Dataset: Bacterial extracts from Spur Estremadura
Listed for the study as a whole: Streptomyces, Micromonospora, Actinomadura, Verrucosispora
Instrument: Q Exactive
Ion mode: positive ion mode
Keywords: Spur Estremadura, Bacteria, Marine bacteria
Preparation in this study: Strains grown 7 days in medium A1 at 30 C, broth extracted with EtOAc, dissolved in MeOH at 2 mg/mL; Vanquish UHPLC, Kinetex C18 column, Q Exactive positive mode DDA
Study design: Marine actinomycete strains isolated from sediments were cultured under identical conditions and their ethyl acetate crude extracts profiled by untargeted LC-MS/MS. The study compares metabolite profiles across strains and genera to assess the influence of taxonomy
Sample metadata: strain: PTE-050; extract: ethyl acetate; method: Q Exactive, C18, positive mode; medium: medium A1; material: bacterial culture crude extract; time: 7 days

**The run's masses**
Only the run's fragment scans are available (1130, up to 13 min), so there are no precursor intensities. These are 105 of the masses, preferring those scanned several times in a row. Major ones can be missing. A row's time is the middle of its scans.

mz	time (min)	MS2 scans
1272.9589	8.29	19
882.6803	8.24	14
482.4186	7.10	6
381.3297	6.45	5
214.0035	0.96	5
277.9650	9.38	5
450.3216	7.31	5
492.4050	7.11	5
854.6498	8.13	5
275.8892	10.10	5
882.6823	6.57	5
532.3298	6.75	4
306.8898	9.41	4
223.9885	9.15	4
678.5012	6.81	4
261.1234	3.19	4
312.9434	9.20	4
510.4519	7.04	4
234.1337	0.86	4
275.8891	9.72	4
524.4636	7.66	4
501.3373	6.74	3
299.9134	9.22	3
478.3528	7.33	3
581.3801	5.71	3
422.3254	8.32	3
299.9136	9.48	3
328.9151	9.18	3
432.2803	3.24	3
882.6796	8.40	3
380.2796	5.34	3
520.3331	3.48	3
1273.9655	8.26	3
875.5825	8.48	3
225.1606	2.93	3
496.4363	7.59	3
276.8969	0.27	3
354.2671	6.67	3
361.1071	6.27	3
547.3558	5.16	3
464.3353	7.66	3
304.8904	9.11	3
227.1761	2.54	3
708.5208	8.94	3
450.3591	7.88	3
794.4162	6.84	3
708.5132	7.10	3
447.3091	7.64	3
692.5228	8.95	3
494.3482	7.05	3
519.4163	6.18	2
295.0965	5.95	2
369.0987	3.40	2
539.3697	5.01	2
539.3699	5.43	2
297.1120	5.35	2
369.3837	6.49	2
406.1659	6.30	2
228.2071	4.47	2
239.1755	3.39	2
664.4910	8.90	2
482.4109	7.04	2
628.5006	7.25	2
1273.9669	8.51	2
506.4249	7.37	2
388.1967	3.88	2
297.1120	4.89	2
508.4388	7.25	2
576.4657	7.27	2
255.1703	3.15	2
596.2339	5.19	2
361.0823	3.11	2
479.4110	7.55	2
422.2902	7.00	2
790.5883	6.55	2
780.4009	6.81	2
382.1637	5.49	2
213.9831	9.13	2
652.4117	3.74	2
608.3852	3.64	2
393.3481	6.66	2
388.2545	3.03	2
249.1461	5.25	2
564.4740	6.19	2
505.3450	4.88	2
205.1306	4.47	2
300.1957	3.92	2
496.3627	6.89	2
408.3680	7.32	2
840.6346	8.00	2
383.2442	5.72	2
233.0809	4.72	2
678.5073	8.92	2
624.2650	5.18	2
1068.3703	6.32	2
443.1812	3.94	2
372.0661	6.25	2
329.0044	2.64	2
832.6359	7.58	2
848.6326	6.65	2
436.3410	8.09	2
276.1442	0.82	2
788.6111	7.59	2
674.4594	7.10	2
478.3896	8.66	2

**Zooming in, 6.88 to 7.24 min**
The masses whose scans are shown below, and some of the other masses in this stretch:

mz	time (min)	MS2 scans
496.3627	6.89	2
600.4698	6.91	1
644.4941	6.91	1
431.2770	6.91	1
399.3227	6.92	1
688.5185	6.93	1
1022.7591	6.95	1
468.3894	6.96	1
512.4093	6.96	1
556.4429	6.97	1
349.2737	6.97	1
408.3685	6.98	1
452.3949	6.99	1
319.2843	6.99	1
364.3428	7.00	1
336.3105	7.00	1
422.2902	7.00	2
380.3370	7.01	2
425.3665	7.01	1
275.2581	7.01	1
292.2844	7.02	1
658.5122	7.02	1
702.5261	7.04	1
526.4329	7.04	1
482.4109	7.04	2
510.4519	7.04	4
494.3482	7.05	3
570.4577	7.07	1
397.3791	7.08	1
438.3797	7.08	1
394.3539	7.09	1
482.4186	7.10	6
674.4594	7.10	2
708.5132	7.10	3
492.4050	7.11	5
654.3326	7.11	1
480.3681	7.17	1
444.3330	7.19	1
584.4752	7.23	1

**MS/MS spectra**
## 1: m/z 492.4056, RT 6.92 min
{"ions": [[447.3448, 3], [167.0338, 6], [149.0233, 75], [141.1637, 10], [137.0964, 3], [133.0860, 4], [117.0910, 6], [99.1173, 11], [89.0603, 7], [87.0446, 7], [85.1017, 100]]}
C30H54NO4+; most likely C30H50O4 as [M+NH4]+. No structure assigned. Class: Benzene and substituted derivatives.
Structure candidates for C30H50O4 [M+NH4]+, most likely first:
- Diundecyl phthalate, CCCCCCCCCCCOC(=O)c1ccccc1C(=O)OCCCCCCCCCCC (0.04)
- bis(9-methyldecyl) benzene-1,4-dicarboxylate, CC(C)CCCCCCCCOC(=O)c1ccc(C(=O)OCCCCCCCCC(C)C)cc1 (0.03)
- CCCCCCCCCCCCOC(=O)c1ccc(C(=O)OCCCCCCCCCC)cc1 (in silico) (0.03)
- not listed (0.90)
Annotated peaks:
- 85.1017 C6H13+
- 87.0446 C4H7O2+
- 99.1173 C7H15+
- 117.0910 C6H13O2+
- 141.1637 C10H21+
- 149.0233 C8H5O3+
- 167.0338 C8H7O4+

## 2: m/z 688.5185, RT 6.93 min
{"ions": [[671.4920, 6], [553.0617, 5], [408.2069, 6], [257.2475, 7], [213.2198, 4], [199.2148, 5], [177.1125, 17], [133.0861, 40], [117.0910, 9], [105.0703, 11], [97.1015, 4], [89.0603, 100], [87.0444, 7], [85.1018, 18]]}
C34H74NO12+; most likely C34H70O12 as [M+NH4]+. No structure assigned.
Structure candidates for C34H70O12 [M+NH4]+, most likely first:
- CCCCCCCCCCCCOCCOCCOCCOCCOCCOCCOCCOCCOCCOCCOCCO (0.46)
- CCCCCCCCCCOCC(C)OCC(C)OCCOCCOCCOCCOCCOCCOCCOCCOCCO (in silico) (0.06)
- not listed (0.48)
Annotated peaks:
- 85.1018 C6H13+
- 87.0444 C4H7O2+
- 89.0603 C4H9O2+
- 97.1015 C7H13+
- 105.0703 C8H9+
- 117.0910 C6H13O2+
- 133.0861 C6H13O3+
- 177.1125 C8H17O4+
- 257.2475 C16H33O2+

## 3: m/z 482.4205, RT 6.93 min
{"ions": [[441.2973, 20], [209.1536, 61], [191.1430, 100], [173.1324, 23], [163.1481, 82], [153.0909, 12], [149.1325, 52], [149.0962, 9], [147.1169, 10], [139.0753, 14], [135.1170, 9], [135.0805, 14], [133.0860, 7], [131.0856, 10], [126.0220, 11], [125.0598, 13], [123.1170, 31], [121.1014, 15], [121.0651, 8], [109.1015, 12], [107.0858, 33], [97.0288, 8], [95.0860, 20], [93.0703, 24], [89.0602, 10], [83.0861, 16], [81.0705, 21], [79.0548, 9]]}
The ion is C29H56NO4+.
Annotated peaks:
- 79.0548 C6H7+
- 81.0705 C6H9+
- 83.0861 C6H11+
- 93.0703 C7H9+
- 95.0860 C7H11+
- 97.0288 C5H5O2+
- 107.0858 C8H11+
- 109.1015 C8H13+
- 121.0651 C8H9O+
- 121.1014 C9H13+
- 123.1170 C9H15+
- 125.0598 C7H9O2+
- 131.0856 C10H11+
- 135.0805 C9H11O+
- 135.1170 C10H15+
- 139.0753 C8H11O2+
- 147.1169 C11H15+
- 149.0962 C10H13O+
- 149.1325 C11H17+
- 153.0909 C9H13O2+
- 163.1481 C12H19+
- 173.1324 C13H17+
- 191.1430 C13H19O+
- 209.1536 C13H21O2+

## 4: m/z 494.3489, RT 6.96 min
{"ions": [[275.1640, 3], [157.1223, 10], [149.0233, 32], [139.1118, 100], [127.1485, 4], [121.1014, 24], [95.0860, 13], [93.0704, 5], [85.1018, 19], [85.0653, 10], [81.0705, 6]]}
The ion is C28H48NO6+.
Annotated peaks:
- 81.0705 C6H9+
- 85.0653 C5H9O+
- 85.1018 C6H13+
- 93.0704 C7H9+
- 95.0860 C7H11+
- 121.1014 C9H13+
- 127.1485 C9H19+
- 139.1118 C9H15O+
- 149.0233 C8H5O3+
- 157.1223 C9H17O2+

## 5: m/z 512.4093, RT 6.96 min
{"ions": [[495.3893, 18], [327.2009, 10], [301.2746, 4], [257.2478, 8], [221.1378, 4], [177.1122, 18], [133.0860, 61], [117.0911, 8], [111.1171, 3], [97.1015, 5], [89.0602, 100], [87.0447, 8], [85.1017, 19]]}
Ion C33H54NO3+; neutral C33H50O3, RDBE 9; structure open.
Annotated peaks:
- 85.1017 C6H13+
- 87.0447 C4H7O2+
- 97.1015 C7H13+
- 117.0911 C6H13O2+
- 257.2478 C16H33O2+
- 301.2746 C18H37O3+

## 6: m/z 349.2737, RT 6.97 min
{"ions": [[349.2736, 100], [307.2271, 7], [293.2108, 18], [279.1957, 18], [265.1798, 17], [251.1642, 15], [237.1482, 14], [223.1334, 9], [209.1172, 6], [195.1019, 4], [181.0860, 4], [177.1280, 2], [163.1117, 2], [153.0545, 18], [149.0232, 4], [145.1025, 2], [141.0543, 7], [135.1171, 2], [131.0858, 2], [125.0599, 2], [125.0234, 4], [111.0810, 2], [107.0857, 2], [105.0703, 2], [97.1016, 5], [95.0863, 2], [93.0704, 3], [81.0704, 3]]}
The ion is C22H37O3+.
Annotated peaks:
- 81.0704 C6H9+
- 93.0704 C7H9+
- 95.0863 C7H11+
- 97.1016 C7H13+
- 105.0703 C8H9+
- 107.0857 C8H11+
- 111.0810 C7H11O+
- 125.0234 C6H5O3+
- 125.0599 C7H9O2+
- 131.0858 C10H11+
- 135.1171 C10H15+
- 141.0543 C7H9O3+
- 153.0545 C8H9O3+ (loss of C14H28)
- 163.1117 C11H15O+ (loss of C11H22O2)
- 177.1280 C12H17O+ (loss of C10H20O2)
- 181.0860 C10H13O3+ (loss of C12H24)
- 195.1019 C11H15O3+ (loss of C11H22)
- 209.1172 C12H17O3+ (loss of C10H20)
- 223.1334 C13H19O3+ (loss of C9H18)
- 237.1482 C14H21O3+ (loss of C8H16)
- 251.1642 C15H23O3+ (loss of C7H14)
- 265.1798 C16H25O3+ (loss of C6H12)
- 279.1957 C17H27O3+ (loss of C5H10)
- 293.2108 C18H29O3+ (loss of C4H8)
- 307.2271 C19H31O3+ (loss of C3H6)
- 349.2736 C22H37O3+ (precursor)

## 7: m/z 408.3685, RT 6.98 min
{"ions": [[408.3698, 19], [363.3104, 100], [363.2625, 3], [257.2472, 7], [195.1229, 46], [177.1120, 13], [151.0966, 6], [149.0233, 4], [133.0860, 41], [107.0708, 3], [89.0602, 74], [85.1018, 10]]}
Tentatively 2-[2-[2-(2-tetradecoxyethoxy)ethoxy]ethoxy]ethanol, CCCCCCCCCCCCCCOCCOCCOCCOCCO or a related isomer (C22H46O5, [M+NH4]+).
Structure candidates for C22H46O5 [M+NH4]+, most likely first:
- 2-[2-[2-(2-tetradecoxyethoxy)ethoxy]ethoxy]ethanol, CCCCCCCCCCCCCCOCCOCCOCCOCCO (0.24)
- not listed (0.76)
Annotated peaks:
- 85.1018 C6H13+
- 151.0966 C6H15O4+
- 195.1229 C8H19O5+
- 363.3104 C20H43O5+ (loss of C2H7N)
- 408.3698 C22H50NO5+ (precursor)

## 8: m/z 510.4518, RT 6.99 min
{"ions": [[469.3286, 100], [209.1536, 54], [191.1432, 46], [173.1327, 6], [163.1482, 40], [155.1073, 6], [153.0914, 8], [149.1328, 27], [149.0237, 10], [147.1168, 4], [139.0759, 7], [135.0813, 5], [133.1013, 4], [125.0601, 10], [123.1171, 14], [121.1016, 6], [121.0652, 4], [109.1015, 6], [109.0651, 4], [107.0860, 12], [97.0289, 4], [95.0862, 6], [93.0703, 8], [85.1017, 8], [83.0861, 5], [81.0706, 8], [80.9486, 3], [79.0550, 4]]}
C31H60NO4+; most likely C31H56O4 as [M+NH4]+. No structure assigned.
Annotated peaks:
- 81.0706 C6H9+
- 83.0861 C6H11+
- 85.1017 C6H13+
- 93.0703 C7H9+
- 95.0862 C7H11+
- 107.0860 C8H11+
- 109.1015 C8H13+
- 121.1016 C9H13+
- 123.1171 C9H15+
- 125.0601 C7H9O2+
- 135.0813 C9H11O+
- 139.0759 C8H11O2+
- 147.1168 C11H15+
- 149.1328 C11H17+
- 153.0914 C9H13O2+
- 155.1073 C9H15O2+
- 163.1482 C12H19+
- 173.1327 C13H17+
- 191.1432 C13H19O+
- 209.1536 C13H21O2+

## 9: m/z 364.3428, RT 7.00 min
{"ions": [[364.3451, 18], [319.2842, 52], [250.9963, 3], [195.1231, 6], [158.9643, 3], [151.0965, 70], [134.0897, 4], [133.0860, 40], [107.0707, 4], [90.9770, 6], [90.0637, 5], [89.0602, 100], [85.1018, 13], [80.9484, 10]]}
Tentatively 2-[2-(2-tetradecoxyethoxy)ethoxy]ethanol, CCCCCCCCCCCCCCOCCOCCOCCO or a related isomer (C20H42O4, [M+NH4]+). Class: Organooxygen compounds.
Annotated peaks:
- 85.1018 C6H13+
- 107.0707 C4H11O3+
- 151.0965 C6H15O4+
- 319.2842 C18H39O4+ (loss of C2H7N)
- 364.3451 C20H46NO4+ (precursor)

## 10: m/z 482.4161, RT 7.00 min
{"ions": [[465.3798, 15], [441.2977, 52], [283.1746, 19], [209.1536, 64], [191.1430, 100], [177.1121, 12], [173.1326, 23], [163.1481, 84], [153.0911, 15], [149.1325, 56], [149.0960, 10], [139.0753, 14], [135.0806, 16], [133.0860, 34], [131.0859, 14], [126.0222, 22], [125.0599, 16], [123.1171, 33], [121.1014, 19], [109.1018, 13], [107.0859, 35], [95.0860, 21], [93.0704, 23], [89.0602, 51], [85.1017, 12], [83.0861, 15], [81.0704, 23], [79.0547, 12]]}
Low-mass fragments fit 173.1326 C13H17+, 163.1481 C12H19+, 149.1325 C11H17+, 149.0960 C10H13O+, 135.0806 C9H11O+, 133.0860 C6H13O3+, 131.0859 C10H11+, 125.0599 C7H9O2+, 123.1171 C9H15+, 121.1014 C9H13+, 109.1018 C8H13+, 107.0859 C8H11+, 95.0860 C7H11+, 93.0704 C7H9+, 89.0602 C4H9O2+, 85.1017 C6H13+, 83.0861 C6H11+, 81.0704 C6H9+, 79.0547 C6H7+. Commonly read as 133.0860 (polyethylene glycol unit), 89.0602 (polyethylene glycol unit), though other structures fit. Formula: undetermined. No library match.

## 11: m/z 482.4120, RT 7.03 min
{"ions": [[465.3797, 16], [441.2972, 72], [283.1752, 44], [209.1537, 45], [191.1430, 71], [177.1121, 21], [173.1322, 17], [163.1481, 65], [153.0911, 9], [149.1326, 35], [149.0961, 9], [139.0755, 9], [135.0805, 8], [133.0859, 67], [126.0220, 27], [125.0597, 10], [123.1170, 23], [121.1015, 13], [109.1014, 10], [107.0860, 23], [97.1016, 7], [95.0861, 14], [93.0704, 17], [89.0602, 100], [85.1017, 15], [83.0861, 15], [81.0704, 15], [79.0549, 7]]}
Low-mass fragments fit 173.1322 C13H17+, 163.1481 C12H19+, 149.1326 C11H17+, 149.0961 C10H13O+, 135.0805 C9H11O+, 133.0859 C6H13O3+, 125.0597 C7H9O2+, 123.1170 C9H15+, 121.1015 C9H13+, 109.1014 C8H13+, 107.0860 C8H11+, 97.1016 C7H13+, 95.0861 C7H11+, 93.0704 C7H9+, 89.0602 C4H9O2+, 85.1017 C6H13+, 83.0861 C6H11+, 81.0704 C6H9+, 79.0549 C6H7+. Commonly read as 133.0859 (polyethylene glycol unit), 89.0602 (polyethylene glycol unit), though other structures fit. Formula: undetermined. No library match.

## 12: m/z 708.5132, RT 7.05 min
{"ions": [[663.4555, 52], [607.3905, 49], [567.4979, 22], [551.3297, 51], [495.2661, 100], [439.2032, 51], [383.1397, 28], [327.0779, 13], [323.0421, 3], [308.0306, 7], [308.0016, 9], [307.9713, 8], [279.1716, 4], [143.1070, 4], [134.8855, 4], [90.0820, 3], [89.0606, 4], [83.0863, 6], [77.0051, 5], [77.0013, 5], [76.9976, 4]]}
Mass differences fit C2H7N to 663.4555. Low-mass fragments fit 83.0863 C6H11+. Formula: undetermined. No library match.

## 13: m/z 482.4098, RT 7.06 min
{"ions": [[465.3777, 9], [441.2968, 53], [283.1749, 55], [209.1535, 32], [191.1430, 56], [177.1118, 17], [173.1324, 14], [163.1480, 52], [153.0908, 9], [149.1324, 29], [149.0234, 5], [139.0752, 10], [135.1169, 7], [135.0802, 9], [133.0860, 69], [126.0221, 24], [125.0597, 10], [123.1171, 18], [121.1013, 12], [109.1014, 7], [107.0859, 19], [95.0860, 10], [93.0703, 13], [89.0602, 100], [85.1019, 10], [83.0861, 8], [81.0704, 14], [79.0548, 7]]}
Low-mass fragments fit 173.1324 C13H17+, 163.1480 C12H19+, 149.1324 C11H17+, 135.1169 C10H15+, 133.0860 C6H13O3+, 125.0597 C7H9O2+, 123.1171 C9H15+, 121.1013 C9H13+, 109.1014 C8H13+, 107.0859 C8H11+, 95.0860 C7H11+, 93.0703 C7H9+, 89.0602 C4H9O2+, 85.1019 C6H13+, 83.0861 C6H11+, 81.0704 C6H9+, 79.0548 C6H7+. Commonly read as 133.0860 (polyethylene glycol unit), 89.0602 (polyethylene glycol unit), though other structures fit. Formula: undetermined. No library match.

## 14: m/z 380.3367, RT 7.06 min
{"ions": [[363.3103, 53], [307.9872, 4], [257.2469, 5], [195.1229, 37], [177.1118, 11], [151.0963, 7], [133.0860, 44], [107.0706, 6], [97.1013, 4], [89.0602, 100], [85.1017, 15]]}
Likely 3,6,9,12-Tetraoxatetracosan-1-ol, CCCCCCCCCCCCOCCOCCOCCOCCO or a close isomer (C20H42O5, [M+NH4]+). Class: Organooxygen compounds.
Annotated peaks:
- 85.1017 C6H13+
- 107.0706 C4H11O3+
- 151.0963 C6H15O4+
- 195.1229 C8H19O5+ (loss of C12H27N)
- 363.3103 C20H43O5+ (loss of NH3)

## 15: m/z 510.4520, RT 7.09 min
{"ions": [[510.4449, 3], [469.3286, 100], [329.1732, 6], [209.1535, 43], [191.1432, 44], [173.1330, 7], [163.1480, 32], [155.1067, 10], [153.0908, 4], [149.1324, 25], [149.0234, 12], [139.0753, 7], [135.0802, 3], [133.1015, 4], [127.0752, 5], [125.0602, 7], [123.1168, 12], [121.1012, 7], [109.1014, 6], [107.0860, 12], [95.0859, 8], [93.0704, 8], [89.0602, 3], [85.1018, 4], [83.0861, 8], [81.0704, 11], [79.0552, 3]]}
C31H60NO4+; most likely C31H56O4 as [M+NH4]+. No structure assigned.
Annotated peaks:
- 81.0704 C6H9+
- 83.0861 C6H11+
- 85.1018 C6H13+
- 93.0704 C7H9+
- 95.0859 C7H11+
- 107.0860 C8H11+
- 109.1014 C8H13+
- 121.1012 C9H13+
- 123.1168 C9H15+
- 125.0602 C7H9O2+
- 127.0752 C7H11O2+
- 133.1015 C10H13+
- 139.0753 C8H11O2+
- 149.1324 C11H17+
- 155.1067 C9H15O2+
- 163.1480 C12H19+
- 173.1330 C13H17+
- 191.1432 C13H19O+
- 209.1535 C13H21O2+

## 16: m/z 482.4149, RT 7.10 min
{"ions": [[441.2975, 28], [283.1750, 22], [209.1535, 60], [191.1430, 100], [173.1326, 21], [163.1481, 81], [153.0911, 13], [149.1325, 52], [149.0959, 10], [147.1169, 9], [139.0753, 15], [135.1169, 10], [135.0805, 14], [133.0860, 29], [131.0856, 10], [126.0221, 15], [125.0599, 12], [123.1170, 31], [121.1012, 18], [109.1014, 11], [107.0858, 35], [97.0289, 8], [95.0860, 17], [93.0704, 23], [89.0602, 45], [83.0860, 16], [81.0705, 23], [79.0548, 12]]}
Low-mass fragments fit 173.1326 C13H17+, 163.1481 C12H19+, 149.1325 C11H17+, 149.0959 C10H13O+, 147.1169 C11H15+, 135.1169 C10H15+, 135.0805 C9H11O+, 133.0860 C6H13O3+, 131.0856 C10H11+, 125.0599 C7H9O2+, 123.1170 C9H15+, 121.1012 C9H13+, 109.1014 C8H13+, 107.0858 C8H11+, 97.0289 C5H5O2+, 95.0860 C7H11+, 93.0704 C7H9+, 89.0602 C4H9O2+, 83.0860 C6H11+, 81.0705 C6H9+, 79.0548 C6H7+. Commonly read as 133.0860 (polyethylene glycol unit), 89.0602 (polyethylene glycol unit), though other structures fit. Formula: undetermined. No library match.

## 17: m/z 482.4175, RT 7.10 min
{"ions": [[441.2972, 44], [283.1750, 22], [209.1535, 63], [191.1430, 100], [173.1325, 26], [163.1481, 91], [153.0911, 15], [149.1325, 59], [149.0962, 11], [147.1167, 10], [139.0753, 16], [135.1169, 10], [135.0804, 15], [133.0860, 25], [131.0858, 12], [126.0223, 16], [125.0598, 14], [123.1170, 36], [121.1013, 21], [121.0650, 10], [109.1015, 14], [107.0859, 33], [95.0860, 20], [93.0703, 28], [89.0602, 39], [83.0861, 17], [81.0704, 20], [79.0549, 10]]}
Low-mass fragments fit 173.1325 C13H17+, 163.1481 C12H19+, 149.1325 C11H17+, 149.0962 C10H13O+, 147.1167 C11H15+, 135.1169 C10H15+, 135.0804 C9H11O+, 133.0860 C6H13O3+, 131.0858 C10H11+, 125.0598 C7H9O2+, 123.1170 C9H15+, 121.1013 C9H13+, 121.0650 C8H9O+, 109.1015 C8H13+, 107.0859 C8H11+, 95.0860 C7H11+, 93.0703 C7H9+, 89.0602 C4H9O2+, 83.0861 C6H11+, 81.0704 C6H9+, 79.0549 C6H7+. Commonly read as 133.0860 (polyethylene glycol unit), 89.0602 (polyethylene glycol unit), though other structures fit. Formula: undetermined. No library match.

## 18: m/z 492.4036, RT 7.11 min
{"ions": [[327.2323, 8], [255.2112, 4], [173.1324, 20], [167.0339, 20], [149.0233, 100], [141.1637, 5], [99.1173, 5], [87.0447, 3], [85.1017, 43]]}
Ion formula probably C30H54NO4+. A better scan would help confirm this.
Structure candidates for C30H50O4 [M+NH4]+, most likely first:
- Diundecyl phthalate, CCCCCCCCCCCOC(=O)c1ccccc1C(=O)OCCCCCCCCCCC (0.12)
- not listed (0.88)
Annotated peaks:
- 85.1017 C6H13+
- 99.1173 C7H15+
- 141.1637 C10H21+
- 149.0233 C8H5O3+
- 167.0339 C8H7O4+
- 173.1324 C13H17+

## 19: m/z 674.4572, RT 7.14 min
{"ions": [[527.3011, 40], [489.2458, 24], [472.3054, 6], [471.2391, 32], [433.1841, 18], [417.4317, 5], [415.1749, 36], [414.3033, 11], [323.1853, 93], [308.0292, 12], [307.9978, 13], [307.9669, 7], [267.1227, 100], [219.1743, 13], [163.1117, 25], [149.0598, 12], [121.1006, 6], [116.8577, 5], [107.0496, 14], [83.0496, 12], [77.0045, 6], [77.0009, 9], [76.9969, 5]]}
Low-mass fragments fit 163.1117 C11H15O+, 107.0496 C7H7O+, 83.0496 C5H7O+. Formula: undetermined. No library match.

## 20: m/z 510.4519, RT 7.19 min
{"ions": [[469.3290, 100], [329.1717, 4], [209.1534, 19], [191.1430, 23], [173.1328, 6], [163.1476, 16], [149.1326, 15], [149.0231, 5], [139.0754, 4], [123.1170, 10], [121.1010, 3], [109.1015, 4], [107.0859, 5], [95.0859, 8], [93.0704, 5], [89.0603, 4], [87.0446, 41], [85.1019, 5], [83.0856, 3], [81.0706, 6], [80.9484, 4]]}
C31H60NO4+; most likely C31H56O4 as [M+NH4]+. No structure assigned.
Annotated peaks:
- 81.0706 C6H9+
- 85.1019 C6H13+
- 87.0446 C4H7O2+
- 93.0704 C7H9+
- 95.0859 C7H11+
- 107.0859 C8H11+
- 123.1170 C9H15+
- 149.1326 C11H17+
- 163.1476 C12H19+
- 173.1328 C13H17+
- 191.1430 C13H19O+
- 209.1534 C13H21O2+

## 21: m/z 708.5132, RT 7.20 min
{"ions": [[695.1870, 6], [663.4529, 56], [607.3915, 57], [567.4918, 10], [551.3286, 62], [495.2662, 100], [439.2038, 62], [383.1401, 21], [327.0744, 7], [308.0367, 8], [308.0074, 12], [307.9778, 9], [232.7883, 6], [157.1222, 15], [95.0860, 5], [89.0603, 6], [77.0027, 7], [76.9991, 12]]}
Low-mass fragments fit 157.1222 C9H17O2+, 95.0860 C7H11+, 89.0603 C4H9O2+. Formula: undetermined. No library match.

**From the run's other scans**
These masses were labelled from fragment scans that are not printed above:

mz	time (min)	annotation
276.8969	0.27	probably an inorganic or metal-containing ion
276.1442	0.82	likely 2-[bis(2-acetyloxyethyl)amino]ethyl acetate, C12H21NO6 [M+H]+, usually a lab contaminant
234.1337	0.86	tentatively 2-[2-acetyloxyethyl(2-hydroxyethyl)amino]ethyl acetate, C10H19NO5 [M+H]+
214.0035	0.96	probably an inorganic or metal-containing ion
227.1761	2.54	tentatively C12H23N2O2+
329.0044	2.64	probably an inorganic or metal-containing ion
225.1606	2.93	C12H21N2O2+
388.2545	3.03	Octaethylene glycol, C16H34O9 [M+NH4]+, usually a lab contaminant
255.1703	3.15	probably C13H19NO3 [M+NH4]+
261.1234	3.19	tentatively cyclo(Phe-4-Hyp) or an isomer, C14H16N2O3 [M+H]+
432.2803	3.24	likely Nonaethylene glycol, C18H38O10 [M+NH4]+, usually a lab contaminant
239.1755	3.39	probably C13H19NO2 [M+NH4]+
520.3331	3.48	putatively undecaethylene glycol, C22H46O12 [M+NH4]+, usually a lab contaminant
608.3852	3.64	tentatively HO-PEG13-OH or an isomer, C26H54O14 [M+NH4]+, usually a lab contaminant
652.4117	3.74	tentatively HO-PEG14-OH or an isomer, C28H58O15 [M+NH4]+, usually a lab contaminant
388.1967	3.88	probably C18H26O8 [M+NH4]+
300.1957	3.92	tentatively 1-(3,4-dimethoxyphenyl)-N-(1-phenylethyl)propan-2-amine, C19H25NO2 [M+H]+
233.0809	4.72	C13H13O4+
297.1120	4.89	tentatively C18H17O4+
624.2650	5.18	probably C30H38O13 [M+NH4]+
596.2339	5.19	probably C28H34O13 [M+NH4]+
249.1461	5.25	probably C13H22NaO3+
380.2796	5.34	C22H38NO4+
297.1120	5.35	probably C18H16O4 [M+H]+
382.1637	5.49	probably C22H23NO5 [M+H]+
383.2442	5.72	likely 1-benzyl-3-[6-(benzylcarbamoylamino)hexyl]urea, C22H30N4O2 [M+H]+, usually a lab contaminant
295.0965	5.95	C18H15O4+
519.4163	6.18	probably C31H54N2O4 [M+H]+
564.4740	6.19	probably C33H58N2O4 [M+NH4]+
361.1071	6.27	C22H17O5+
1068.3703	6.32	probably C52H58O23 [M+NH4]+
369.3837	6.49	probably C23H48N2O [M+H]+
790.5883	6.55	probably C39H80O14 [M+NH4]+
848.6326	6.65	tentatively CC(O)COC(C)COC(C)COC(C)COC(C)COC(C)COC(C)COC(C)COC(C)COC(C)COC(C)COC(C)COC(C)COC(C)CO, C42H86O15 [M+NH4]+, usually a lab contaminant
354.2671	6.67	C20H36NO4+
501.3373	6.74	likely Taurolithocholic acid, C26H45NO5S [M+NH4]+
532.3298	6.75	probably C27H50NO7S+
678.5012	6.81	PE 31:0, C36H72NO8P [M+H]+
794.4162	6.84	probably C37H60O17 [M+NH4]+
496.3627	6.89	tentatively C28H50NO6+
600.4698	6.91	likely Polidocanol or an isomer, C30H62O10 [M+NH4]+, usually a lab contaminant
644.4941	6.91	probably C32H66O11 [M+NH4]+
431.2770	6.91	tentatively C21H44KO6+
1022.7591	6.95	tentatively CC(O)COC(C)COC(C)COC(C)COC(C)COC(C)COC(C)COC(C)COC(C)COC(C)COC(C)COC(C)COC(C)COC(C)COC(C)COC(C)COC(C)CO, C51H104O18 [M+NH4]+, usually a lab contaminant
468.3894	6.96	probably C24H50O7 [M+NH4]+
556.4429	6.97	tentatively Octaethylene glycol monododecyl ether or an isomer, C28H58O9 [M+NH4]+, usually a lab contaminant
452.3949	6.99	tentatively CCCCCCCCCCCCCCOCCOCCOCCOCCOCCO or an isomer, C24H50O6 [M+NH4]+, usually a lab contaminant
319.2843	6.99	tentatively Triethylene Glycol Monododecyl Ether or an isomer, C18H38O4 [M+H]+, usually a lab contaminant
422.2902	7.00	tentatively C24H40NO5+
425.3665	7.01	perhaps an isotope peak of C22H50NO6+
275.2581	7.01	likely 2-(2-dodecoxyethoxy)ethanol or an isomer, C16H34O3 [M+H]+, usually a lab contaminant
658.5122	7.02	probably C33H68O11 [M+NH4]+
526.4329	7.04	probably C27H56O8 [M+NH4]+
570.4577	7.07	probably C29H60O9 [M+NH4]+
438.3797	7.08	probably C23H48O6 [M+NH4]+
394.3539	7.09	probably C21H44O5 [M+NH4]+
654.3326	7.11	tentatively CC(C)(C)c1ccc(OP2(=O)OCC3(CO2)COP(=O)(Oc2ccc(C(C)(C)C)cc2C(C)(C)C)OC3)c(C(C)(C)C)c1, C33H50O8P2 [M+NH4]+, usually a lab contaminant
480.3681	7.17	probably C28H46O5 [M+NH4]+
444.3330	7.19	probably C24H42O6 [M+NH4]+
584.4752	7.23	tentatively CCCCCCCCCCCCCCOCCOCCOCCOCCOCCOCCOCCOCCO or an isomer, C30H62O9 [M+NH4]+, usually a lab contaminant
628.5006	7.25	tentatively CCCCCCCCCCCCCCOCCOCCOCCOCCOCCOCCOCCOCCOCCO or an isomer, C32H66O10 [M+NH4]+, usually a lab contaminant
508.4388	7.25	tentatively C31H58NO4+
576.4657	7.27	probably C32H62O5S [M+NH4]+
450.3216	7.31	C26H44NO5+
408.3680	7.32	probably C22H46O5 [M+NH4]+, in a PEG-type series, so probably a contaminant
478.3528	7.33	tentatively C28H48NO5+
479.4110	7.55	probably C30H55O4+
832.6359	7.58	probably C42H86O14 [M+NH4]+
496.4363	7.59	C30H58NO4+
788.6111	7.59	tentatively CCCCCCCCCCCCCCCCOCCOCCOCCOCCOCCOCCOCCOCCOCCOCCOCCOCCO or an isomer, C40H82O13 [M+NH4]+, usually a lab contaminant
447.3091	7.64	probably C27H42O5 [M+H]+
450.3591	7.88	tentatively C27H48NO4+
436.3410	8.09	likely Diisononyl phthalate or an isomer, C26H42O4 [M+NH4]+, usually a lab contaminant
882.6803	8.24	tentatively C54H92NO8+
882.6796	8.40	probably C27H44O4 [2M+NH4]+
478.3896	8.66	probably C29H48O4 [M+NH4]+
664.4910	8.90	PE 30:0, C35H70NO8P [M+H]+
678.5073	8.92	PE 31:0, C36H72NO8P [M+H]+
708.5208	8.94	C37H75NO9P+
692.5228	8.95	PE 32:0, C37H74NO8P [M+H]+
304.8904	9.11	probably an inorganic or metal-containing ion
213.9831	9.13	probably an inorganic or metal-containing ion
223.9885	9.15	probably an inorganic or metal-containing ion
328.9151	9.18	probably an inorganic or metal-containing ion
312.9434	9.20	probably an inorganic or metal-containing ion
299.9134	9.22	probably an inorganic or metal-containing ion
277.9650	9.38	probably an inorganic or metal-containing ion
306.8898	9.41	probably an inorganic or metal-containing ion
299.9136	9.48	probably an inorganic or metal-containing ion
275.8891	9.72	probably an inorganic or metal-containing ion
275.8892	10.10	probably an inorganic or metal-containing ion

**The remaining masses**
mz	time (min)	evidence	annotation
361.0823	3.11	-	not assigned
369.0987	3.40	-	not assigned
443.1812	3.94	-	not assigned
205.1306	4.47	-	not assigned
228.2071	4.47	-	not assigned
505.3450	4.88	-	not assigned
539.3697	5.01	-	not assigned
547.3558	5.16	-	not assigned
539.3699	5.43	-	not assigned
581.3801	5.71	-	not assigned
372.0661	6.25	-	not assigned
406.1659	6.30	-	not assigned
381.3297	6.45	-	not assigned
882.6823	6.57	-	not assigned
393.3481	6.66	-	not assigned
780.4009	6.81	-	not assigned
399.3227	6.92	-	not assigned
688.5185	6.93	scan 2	probably C34H70O12 [M+NH4]+
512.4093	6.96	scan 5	C33H54NO3+
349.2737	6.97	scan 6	C22H37O3+
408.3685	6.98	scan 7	tentatively 2-[2-[2-(2-tetradecoxyethoxy)ethoxy]ethoxy]ethanol or an isomer, C22H46O5 [M+NH4]+, usually a lab contaminant
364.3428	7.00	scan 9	tentatively 2-[2-(2-tetradecoxyethoxy)ethoxy]ethanol or an isomer, C20H42O4 [M+NH4]+, usually a lab contaminant
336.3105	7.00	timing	probably [M+NH4]+ of the molecule that gives 319.2843 (tentatively Triethylene Glycol Monododecyl Ether or an isomer), usually a lab contaminant
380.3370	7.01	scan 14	likely 3,6,9,12-Tetraoxatetracosan-1-ol or an isomer, C20H42O5 [M+NH4]+, usually a lab contaminant
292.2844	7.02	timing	probably [M+NH4]+ of the molecule that gives 275.2581 (likely 2-(2-dodecoxyethoxy)ethanol or an isomer), usually a lab contaminant
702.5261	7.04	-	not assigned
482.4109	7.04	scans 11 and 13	not assigned
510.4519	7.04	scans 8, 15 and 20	probably C31H56O4 [M+NH4]+
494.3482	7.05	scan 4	C28H48NO6+
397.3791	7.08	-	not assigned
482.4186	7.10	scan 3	C29H56NO4+
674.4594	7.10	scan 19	not assigned
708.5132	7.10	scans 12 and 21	not assigned
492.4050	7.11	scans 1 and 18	probably C30H50O4 [M+NH4]+
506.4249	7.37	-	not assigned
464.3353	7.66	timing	probably [M+NH4]+ of the molecule that gives 447.3091 (C27H42O5)
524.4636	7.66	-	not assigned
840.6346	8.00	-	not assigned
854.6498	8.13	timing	probably [2M+NH4]+ of the molecule that gives 436.3410 (likely Diisononyl phthalate or an isomer), usually a lab contaminant
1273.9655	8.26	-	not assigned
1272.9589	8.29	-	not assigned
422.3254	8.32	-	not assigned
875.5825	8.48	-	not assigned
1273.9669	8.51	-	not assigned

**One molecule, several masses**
- At 6.99 min, 2 masses probably come from one molecule, tentatively Triethylene Glycol Monododecyl Ether or an isomer (C18H38O4), usually a lab contaminant: 319.2843 [M+H]+ and 336.3105 [M+NH4]+.
- At 7.01 min, 2 masses probably come from one molecule, likely 2-(2-dodecoxyethoxy)ethanol or an isomer (C16H34O3), usually a lab contaminant: 275.2581 [M+H]+ and 292.2844 [M+NH4]+.
- At 7.64 min, 2 masses probably come from one molecule, C27H42O5: 447.3091 [M+H]+ and 464.3353 [M+NH4]+.
- At 8.09 min, 2 masses probably come from one molecule, likely Diisononyl phthalate or an isomer (C26H42O4), usually a lab contaminant: 436.3410 [M+NH4]+ and 854.6498 [2M+NH4]+.